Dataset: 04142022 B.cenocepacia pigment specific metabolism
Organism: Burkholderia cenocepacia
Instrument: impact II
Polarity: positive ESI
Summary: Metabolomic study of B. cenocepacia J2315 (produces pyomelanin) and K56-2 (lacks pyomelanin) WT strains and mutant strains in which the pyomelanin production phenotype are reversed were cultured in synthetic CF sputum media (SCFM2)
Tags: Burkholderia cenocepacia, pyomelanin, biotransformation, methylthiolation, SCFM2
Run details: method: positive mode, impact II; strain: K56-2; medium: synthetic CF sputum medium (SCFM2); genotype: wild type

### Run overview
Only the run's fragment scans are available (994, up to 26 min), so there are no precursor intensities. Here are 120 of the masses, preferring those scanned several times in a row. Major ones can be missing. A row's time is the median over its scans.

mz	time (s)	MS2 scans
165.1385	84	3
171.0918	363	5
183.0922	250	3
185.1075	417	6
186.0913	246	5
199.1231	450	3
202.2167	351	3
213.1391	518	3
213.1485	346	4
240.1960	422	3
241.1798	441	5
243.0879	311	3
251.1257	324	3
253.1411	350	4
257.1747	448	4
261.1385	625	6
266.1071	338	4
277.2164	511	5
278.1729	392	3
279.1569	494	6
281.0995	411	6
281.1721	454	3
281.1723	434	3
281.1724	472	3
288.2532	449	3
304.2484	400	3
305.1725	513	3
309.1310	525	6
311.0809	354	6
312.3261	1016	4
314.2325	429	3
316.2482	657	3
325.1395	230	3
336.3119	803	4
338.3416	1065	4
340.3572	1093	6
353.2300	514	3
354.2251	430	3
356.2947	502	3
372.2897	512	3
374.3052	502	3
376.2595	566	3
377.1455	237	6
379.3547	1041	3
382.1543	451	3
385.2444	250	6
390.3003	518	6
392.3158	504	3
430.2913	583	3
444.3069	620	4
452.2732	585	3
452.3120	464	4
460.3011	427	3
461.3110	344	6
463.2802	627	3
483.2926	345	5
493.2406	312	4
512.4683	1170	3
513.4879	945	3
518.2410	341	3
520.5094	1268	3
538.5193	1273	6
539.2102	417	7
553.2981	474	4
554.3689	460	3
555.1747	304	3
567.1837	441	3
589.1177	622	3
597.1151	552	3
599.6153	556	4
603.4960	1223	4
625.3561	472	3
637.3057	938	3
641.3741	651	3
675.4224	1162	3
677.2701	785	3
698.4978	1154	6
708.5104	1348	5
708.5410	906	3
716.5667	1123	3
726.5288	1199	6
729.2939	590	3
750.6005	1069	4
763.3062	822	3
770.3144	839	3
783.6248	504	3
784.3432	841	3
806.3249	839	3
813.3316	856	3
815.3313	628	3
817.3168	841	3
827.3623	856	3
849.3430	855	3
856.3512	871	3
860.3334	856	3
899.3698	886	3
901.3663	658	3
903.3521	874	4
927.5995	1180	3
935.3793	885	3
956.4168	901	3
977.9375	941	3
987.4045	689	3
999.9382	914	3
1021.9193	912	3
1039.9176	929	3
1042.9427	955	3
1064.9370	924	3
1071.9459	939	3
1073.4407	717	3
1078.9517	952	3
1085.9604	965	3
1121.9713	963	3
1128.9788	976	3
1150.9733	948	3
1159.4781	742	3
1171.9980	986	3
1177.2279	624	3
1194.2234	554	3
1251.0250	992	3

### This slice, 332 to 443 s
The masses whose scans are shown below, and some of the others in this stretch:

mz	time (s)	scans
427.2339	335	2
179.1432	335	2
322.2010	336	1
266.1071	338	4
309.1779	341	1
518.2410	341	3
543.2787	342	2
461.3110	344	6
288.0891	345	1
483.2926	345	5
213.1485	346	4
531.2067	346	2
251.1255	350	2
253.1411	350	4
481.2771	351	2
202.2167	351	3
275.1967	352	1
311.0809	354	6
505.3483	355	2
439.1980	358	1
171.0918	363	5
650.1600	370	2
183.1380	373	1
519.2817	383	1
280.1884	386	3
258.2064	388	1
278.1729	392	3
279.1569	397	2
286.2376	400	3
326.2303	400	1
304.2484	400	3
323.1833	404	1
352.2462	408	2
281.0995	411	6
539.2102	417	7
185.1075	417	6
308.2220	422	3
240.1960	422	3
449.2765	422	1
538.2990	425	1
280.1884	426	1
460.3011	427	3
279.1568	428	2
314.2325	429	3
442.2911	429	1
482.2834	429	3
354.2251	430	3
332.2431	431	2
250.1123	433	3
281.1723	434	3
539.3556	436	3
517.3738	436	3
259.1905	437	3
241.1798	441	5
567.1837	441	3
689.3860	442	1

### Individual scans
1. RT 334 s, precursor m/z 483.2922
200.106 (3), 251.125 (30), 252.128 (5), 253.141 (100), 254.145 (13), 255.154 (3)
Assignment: Composition C24H44NaO8+; not identified further. Confidence 0.97.
Annotated peaks: 253.141 C12H22NaO4+ | 251.125 C12H20NaO4+

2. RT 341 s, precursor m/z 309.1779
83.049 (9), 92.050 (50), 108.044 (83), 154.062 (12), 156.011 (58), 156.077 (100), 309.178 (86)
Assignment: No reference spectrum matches. Formula: undetermined. Fragments with one fitting formula: 108.044 C6H6NO+, 92.050 C6H6N+.

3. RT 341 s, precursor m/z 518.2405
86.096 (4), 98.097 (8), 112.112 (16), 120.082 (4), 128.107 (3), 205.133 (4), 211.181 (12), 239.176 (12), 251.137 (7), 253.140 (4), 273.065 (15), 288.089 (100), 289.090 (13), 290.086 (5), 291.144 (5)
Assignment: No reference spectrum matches. Formula: undetermined. Fragments with one fitting formula: 112.112 C7H14N+, 98.097 C6H12N+.

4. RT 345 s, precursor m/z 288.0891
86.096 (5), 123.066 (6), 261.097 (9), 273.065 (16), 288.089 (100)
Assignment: Ion C11H15N5NaOS+, likely [M+Na]+ of C11H15N5OS; structure open. Another ion of the same compound would help confirm this. Confidence 0.87.
Annotated peaks: 288.089 precursor | 273.065 C10H12N5NaOS+• | 123.066 C5H7N4+ | 86.096 C5H12N+

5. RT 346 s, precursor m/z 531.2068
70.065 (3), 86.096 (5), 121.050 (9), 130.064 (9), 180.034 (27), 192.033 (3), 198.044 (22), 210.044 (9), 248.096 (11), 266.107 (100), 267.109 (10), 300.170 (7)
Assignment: Comes out with scan 4, and the two masses fit one molecule, C11H15N5OS, as [M+Na]+ there and [2M+H]+ here. That would make the ion C22H31N10O2S2+.
Annotated peaks: 266.107 C11H16N5OS+ | 248.096 C11H14N5S+ | 210.044 C7H8N5OS+ | 198.044 C6H8N5OS+ | 180.034 C6H6N5S+ | 130.064 C9H8N+ | 121.050 C5H5N4+ | 86.096 C5H12N+

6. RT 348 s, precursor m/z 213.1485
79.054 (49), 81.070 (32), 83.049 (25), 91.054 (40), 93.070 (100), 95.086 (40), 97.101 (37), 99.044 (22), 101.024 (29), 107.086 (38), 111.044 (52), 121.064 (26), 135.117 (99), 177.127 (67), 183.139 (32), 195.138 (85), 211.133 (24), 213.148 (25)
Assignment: Composition C12H21O3+; not identified further. Confidence 1.00.
Annotated peaks: 213.148 precursor | 195.138 C12H19O2+ loss of H2O | 183.139 C11H19O2+ loss of CH2O | 177.127 C12H17O+ loss of 2 H2O | 135.117 C10H15+ loss of C2H6O3 | 111.044 C6H7O2+ | 107.086 C8H11+ | 101.024 C4H5O3+ | 99.044 C5H7O2+ | 97.101 C7H13+ | 95.086 C7H11+ | 93.070 C7H9+ | 91.054 C7H7+ | 83.049 C5H7O+ | 81.070 C6H9+ | 79.054 C6H7+

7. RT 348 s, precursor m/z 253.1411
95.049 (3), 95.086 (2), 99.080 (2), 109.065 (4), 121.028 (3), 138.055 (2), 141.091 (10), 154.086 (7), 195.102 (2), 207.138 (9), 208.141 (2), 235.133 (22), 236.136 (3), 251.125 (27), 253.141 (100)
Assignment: Composition C12H22NaO4+; not identified further. A better scan would help confirm this.

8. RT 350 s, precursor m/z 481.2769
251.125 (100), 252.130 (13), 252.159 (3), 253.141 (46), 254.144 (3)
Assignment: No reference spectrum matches. Formula: undetermined.

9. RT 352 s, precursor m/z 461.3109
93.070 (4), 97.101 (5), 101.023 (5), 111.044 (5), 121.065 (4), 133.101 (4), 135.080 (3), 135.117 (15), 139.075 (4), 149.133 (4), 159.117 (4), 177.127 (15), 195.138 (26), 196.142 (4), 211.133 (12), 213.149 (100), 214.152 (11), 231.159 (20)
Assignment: Composition C24H45O8+; not identified further. Confidence 1.00.
Annotated peaks: 231.159 C12H23O4+ | 213.149 C12H21O3+ | 211.133 C12H19O3+ | 195.138 C12H19O2+ | 177.127 C12H17O+ | 159.117 C12H15+ | 139.075 C8H11O2+ | 135.117 C10H15+ | 121.065 C8H9O+ | 111.044 C6H7O2+ | 101.023 C4H5O3+ | 97.101 C7H13+ | 93.070 C7H9+

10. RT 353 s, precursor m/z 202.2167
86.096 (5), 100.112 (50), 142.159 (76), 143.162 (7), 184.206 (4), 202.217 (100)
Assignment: Ion C12H28NO+, likely [M+H]+ of C12H27NO; structure open. Confidence 0.90.
Annotated peaks: 202.217 precursor | 184.206 C12H26N+ loss of H2O | 142.159 C9H20N+ loss of C3H8O | 100.112 C6H14N+ | 86.096 C5H12N+

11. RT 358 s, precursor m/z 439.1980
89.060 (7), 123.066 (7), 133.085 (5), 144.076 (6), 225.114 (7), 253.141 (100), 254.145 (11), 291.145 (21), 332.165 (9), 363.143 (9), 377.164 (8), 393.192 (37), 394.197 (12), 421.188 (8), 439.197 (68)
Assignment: Best ion formula, uncertain: C23H27N4O5+. Confidence 0.77.
Annotated peaks: 439.197 precursor | 421.188 C23H25N4O4+ loss of H2O | 393.192 C22H25N4O3+ loss of CH2O2 | 332.165 C22H22NO2+ | 291.145 C14H19N4O3+ | 253.141 C12H19N3O3+• | 225.114 C13H13N4+ | 144.076 C5H10N3O2+

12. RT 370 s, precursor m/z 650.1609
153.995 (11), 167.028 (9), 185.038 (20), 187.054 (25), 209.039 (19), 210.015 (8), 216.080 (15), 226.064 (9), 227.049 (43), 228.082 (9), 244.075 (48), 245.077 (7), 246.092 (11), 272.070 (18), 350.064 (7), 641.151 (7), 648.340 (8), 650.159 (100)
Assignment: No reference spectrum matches. Formula: undetermined.

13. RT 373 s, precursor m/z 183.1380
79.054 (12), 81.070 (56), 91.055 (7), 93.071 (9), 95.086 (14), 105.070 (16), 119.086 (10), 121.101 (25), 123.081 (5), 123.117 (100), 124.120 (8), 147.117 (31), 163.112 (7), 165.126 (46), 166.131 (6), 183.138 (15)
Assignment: Ion C11H19O2+, likely [M+H]+ of C11H18O2; structure open. Confidence 0.78.
Annotated peaks: 183.138 precursor | 147.117 C11H15+ loss of 2 H2O | 123.117 C9H15+ loss of C2H4O2 | 123.081 C8H11O+ loss of C3H8O | 121.101 C9H13+ loss of C2H6O2 | 119.086 C9H11+ | 105.070 C8H9+ | 95.086 C7H11+ loss of C4H8O2 | 93.071 C7H9+ loss of C4H10O2 | 91.055 C7H7+ | 81.070 C6H9+ | 79.054 C6H7+
Candidates for C11H18O2 [M+H]+, with the chance of each: CC1(C)CCCC2(C)OC(=O)CC12 (0.09) | 6-(3-hexenyl)tetrahydro-2H-pyran-2-one, CCC=CCCC1CCCC(=O)O1 (0.07) | none of these (0.84)

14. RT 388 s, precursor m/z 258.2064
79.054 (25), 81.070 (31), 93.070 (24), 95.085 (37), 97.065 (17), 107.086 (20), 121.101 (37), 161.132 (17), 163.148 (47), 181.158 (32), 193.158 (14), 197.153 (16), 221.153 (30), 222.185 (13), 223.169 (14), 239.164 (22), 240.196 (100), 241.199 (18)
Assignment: Composition C14H28NO3+; not identified further. Confidence 0.99.
Annotated peaks: 240.196 C14H26NO2+ loss of H2O | 223.169 C14H23O2+ loss of H2O + NH3 | 222.185 C14H24NO+ loss of 2 H2O | 197.153 C12H21O2+ loss of C2H7NO | 193.158 C13H21O+ | 181.158 C12H21O+ loss of C2H7NO2 | 163.148 C12H19+ | 161.132 C12H17+ | 121.101 C9H13+ | 107.086 C8H11+ | 97.065 C6H9O+ | 95.085 C7H11+ | 93.070 C7H9+ | 81.070 C6H9+ | 79.054 C6H7+

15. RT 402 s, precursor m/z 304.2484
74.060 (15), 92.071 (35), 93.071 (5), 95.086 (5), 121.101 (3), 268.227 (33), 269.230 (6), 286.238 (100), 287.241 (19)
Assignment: Ion C16H34NO4+, likely [M+H]+ of C16H33NO4; structure open. Confidence 0.97.
Annotated peaks: 286.238 C16H32NO3+ loss of H2O | 268.227 C16H30NO2+ loss of 2 H2O | 95.086 C7H11+ | 93.071 C7H9+ | 92.071 C3H10NO2+ | 74.060 C3H8NO+

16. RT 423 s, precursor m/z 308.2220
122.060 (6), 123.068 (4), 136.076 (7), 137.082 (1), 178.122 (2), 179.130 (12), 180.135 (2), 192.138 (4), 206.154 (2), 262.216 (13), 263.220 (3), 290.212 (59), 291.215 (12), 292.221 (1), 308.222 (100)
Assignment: Ion C18H30NO3+, likely [M+H]+ of C18H29NO3; structure open. Confidence 1.00.
Annotated peaks: 308.222 precursor | 290.212 C18H28NO2+ loss of H2O | 262.216 C17H28NO+ loss of CH2O2 | 192.138 C12H18NO+ | 179.130 C11H17NO+• | 178.122 C11H16NO+ | 136.076 C8H10NO+ | 122.060 C7H8NO+

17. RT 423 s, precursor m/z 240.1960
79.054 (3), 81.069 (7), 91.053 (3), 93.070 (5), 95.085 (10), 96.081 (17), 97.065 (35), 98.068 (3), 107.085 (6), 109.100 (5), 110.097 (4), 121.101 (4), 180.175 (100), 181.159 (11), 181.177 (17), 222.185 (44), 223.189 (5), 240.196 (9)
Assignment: Composition C14H26NO2+; not identified further. Confidence 1.00.
Annotated peaks: 240.196 precursor | 222.185 C14H24NO+ loss of H2O | 181.159 C12H21O+ loss of C2H5NO | 180.175 C12H22N+ loss of C2H4O2 | 109.100 C8H13+ | 107.085 C8H11+ | 97.065 C6H9O+ | 96.081 C6H10N+ | 95.085 C7H11+ | 93.070 C7H9+ | 81.069 C6H9+

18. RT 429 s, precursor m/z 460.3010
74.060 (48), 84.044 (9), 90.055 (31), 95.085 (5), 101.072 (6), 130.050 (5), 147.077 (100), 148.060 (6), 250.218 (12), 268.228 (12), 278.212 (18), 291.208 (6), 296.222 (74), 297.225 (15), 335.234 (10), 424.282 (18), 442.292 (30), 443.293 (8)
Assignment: Ion C22H42N3O7+, likely [M+H]+ of C22H41N3O7; structure open. Confidence 0.94.
Annotated peaks: 442.292 C22H40N3O6+ loss of H2O | 424.282 C22H38N3O5+ loss of 2 H2O | 335.234 C19H31N2O3+ | 296.222 C17H30NO3+ | 278.212 C17H28NO2+ | 268.228 C16H30NO2+ | 250.218 C16H28NO+ | 148.060 C5H10NO4+ | 147.077 C5H11N2O3+ | 130.050 C5H8NO3+ | 101.072 C4H9N2O+ | 95.085 C7H11+ | 90.055 C3H8NO2+ | 84.044 C4H6NO+ | 74.060 C3H8NO+
Candidates for C22H41N3O7 [M+H]+, with the chance of each: CCCCCCCCCCC(O)CC(=O)NC(C(=O)NCC(=O)NC(C)C(=O)O)C(C)O (in silico) (0.21) | none of these (0.79)

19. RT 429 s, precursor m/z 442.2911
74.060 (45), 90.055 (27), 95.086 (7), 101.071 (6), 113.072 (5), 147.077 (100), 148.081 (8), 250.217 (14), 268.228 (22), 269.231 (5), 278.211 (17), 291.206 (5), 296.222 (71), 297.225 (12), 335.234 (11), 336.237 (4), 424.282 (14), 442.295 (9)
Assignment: Elutes with scan 18, and together they fit one molecule, C22H41N3O7, as [M+H]+ there and [M+H-H2O]+ here. The ion is then C22H40N3O6+.
Annotated peaks: 442.295 precursor | 424.282 C22H38N3O5+ loss of H2O | 335.234 C19H31N2O3+ | 296.222 C17H30NO3+ | 278.211 C17H28NO2+ | 268.228 C16H30NO2+ | 250.217 C16H28NO+ | 147.077 C5H11N2O3+ | 113.072 C5H9N2O+ | 101.071 C4H9N2O+ | 95.086 C7H11+ | 90.055 C3H8NO2+ | 74.060 C3H8NO+

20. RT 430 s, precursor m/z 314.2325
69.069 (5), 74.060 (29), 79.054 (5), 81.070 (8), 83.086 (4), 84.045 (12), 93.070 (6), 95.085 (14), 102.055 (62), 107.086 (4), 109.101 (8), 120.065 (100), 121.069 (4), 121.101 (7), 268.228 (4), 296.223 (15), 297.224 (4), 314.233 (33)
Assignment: Composition C17H32NO4+; not identified further. Confidence 1.00. Class: Carboxylic acids and derivatives.
Annotated peaks: 314.233 precursor | 296.223 C17H30NO3+ loss of H2O | 268.228 C16H30NO2+ loss of CH2O2 | 121.101 C9H13+ | 120.065 C4H10NO3+ | 109.101 C8H13+ | 107.086 C8H11+ | 102.055 C4H8NO2+ | 95.085 C7H11+ | 93.070 C7H9+ | 84.045 C4H6NO+ | 81.070 C6H9+ | 79.054 C6H7+ | 74.060 C3H8NO+ | 69.069 C5H9+

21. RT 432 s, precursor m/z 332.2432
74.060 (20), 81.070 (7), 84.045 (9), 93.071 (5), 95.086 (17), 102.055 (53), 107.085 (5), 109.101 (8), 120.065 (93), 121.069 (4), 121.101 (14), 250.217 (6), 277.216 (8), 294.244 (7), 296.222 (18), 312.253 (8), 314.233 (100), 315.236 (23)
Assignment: Level 3: related to FA 13:1 amide of threonine, with +H2O (+18.0106 Da). (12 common, 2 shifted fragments) That gives C17H34NO5+. Treat the relationship as a lead only.
Annotated peaks: 314.233 C17H32NO4+ loss of H2O | 296.222 C17H30NO3+ loss of 2 H2O | 250.217 C16H28NO+ | 121.101 C9H13+ | 120.065 C4H10NO3+ | 109.101 C8H13+ | 107.085 C8H11+ | 102.055 C4H8NO2+ | 95.086 C7H11+ | 93.071 C7H9+ | 84.045 C4H6NO+ | 81.070 C6H9+

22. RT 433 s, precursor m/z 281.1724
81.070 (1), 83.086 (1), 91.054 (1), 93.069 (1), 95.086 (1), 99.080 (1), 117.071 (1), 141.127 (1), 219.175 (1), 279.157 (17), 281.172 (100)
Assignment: Ion C14H26NaO4+, likely [M+Na]+ of C14H26O4; structure open.

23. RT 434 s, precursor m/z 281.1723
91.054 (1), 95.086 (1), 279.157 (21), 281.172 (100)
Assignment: Best ion formula, uncertain: C14H26NaO4+.

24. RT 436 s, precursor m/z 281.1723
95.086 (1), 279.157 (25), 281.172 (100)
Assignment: Ion C14H26NaO4+, likely [M+Na]+ of C14H26O4; structure open.

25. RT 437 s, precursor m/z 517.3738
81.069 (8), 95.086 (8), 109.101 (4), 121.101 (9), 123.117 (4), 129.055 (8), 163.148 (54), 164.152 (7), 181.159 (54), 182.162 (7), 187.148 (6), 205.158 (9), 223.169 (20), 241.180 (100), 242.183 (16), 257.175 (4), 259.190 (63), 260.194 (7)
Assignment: Appears at about the same time as scan 22, and the two masses fit one molecule, C14H26O4, as [M+Na]+ there and [2M+H]+ here. The ion is then C28H53O8+.
Annotated peaks: 259.190 C14H27O4+ | 257.175 C14H25O4+ | 241.180 C14H25O3+ | 223.169 C14H23O2+ | 205.158 C14H21O+ | 187.148 C14H19+ | 181.159 C12H21O+ | 163.148 C12H19+ | 129.055 C6H9O3+ | 121.101 C9H13+ | 95.086 C7H11+ | 81.069 C6H9+

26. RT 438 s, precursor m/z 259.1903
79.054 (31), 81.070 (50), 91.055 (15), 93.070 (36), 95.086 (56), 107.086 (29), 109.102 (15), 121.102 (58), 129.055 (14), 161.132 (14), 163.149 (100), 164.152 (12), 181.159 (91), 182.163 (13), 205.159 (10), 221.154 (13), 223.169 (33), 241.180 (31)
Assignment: Comes out with scan 22, and together they fit one molecule, C14H26O4, as [M+Na]+ there and [M+H]+ here. That would make the ion C14H27O4+.
Annotated peaks: 241.180 C14H25O3+ loss of H2O | 223.169 C14H23O2+ loss of 2 H2O | 205.159 C14H21O+ loss of 3 H2O | 181.159 C12H21O+ loss of C2H6O3 | 163.149 C12H19+ | 161.132 C12H17+ | 129.055 C6H9O3+ | 121.102 C9H13+ | 109.102 C8H13+ | 107.086 C8H11+ | 95.086 C7H11+ | 93.070 C7H9+ | 91.055 C7H7+ | 81.070 C6H9+ | 79.054 C6H7+

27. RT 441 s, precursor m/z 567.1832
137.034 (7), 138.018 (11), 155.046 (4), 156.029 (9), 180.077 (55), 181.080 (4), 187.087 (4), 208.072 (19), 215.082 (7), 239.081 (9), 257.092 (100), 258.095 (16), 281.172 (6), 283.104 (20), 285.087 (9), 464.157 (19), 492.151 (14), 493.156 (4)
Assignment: Best ion formula, uncertain: C26H27N6O9+. Confidence 0.59.
Annotated peaks: 492.151 C24H22N5O7+ loss of C2H5NO2 | 464.157 C23H22N5O6+ | 285.087 C15H13N2O4+ | 283.104 C11H15N4O5+ | 257.092 C14H13N2O3+ | 239.081 C14H11N2O2+ | 215.082 C12H11N2O2+ | 208.072 C9H10N3O3+ | 187.087 C11H11N2O+ | 180.077 C8H10N3O2+ | 156.029 C6H6NO4+ | 138.018 C6H4NO3+ | 137.034 C6H5N2O2+

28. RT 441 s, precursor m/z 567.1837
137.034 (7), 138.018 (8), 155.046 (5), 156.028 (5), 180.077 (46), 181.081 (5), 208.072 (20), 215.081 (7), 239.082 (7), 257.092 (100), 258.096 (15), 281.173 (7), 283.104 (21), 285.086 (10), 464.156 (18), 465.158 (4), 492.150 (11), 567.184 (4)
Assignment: Best ion formula, uncertain: C26H27N6O9+. Confidence 0.59.
Annotated peaks: 567.184 precursor | 492.150 C24H22N5O7+ loss of C2H5NO2 | 464.156 C23H22N5O6+ | 285.086 C15H13N2O4+ | 283.104 C11H15N4O5+ | 257.092 C14H13N2O3+ | 239.082 C14H11N2O2+ | 215.081 C12H11N2O2+ | 208.072 C9H10N3O3+ | 180.077 C8H10N3O2+ | 156.028 C6H6NO4+ | 155.046 C6H7N2O3+ | 138.018 C6H4NO3+ | 137.034 C6H5N2O2+

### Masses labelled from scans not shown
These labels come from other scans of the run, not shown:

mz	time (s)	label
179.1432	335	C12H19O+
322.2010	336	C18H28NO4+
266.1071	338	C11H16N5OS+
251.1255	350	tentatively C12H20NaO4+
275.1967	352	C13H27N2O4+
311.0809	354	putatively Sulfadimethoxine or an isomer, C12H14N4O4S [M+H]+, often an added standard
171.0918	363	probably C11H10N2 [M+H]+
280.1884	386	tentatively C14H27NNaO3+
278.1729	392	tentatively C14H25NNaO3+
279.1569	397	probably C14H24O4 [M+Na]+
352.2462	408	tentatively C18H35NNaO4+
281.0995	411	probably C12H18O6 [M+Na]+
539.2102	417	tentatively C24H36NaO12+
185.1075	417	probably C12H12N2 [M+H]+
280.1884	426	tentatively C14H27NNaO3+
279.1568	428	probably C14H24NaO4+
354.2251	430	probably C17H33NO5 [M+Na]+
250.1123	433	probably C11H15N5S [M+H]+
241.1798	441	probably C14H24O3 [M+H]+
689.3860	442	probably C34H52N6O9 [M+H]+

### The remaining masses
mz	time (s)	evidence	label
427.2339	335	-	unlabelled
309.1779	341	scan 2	unlabelled
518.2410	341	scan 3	unlabelled
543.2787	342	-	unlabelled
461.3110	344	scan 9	C24H45O8+
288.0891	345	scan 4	probably C11H15N5OS [M+Na]+
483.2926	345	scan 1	C24H44NaO8+
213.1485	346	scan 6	C12H21O3+
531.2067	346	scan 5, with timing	probably [2M+H]+ of the molecule that gives 288.0891 (C11H15N5OS)
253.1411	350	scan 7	probably C12H22NaO4+
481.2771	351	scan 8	unlabelled
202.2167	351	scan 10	probably C12H27NO [M+H]+
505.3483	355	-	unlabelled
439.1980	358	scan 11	tentatively C23H27N4O5+
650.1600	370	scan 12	unlabelled
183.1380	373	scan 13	probably C11H18O2 [M+H]+
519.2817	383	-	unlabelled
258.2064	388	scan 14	C14H28NO3+
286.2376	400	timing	probably [M+H-H2O]+ of the molecule that gives 304.2484 (C16H33NO4)
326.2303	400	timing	probably [M+Na]+ of the molecule that gives 304.2484 (C16H33NO4)
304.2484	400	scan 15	probably C16H33NO4 [M+H]+
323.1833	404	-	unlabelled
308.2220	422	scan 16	probably C18H29NO3 [M+H]+
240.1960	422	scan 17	C14H26NO2+
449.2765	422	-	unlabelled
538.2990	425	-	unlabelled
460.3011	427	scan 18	probably C22H41N3O7 [M+H]+
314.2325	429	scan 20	C17H32NO4+
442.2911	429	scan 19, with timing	probably [M+H-H2O]+ of the molecule that gives 460.3011 (C22H41N3O7)
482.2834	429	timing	probably [M+Na]+ of the molecule that gives 460.3011 (C22H41N3O7)
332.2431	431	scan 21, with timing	probably [M+H]+ of the molecule that gives 354.2251 (C17H33NO5)
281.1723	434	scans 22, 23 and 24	probably C14H26O4 [M+Na]+
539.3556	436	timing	probably [2M+Na]+ of the molecule that gives 281.1723 (C14H26O4)
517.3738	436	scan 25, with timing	probably [2M+H]+ of the molecule that gives 281.1723 (C14H26O4)
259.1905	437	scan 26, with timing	probably [M+H]+ of the molecule that gives 281.1723 (C14H26O4)
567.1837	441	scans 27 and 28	tentatively C26H27N6O9+

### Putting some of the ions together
- At 345 s, 2 masses probably come from one molecule, C11H15N5OS: 288.0891 [M+Na]+ and 531.2067 [2M+H]+.
- At 400 s, 3 masses probably come from one molecule, C16H33NO4: 304.2484 [M+H]+, 326.2303 [M+Na]+ and 286.2376 [M+H-H2O]+.
- At 427 s, 3 masses probably come from one molecule, C22H41N3O7: 460.3011 [M+H]+, 482.2834 [M+Na]+ and 442.2911 [M+H-H2O]+.
- At 430 s, 2 masses probably come from one molecule, C17H33NO5: 354.2251 [M+Na]+ and 332.2431 [M+H]+.
- At 434 s, 4 masses probably come from one molecule, C14H26O4: 281.1723 [M+Na]+, 259.1905 [M+H]+, 517.3738 [2M+H]+ and 539.3556 [2M+Na]+.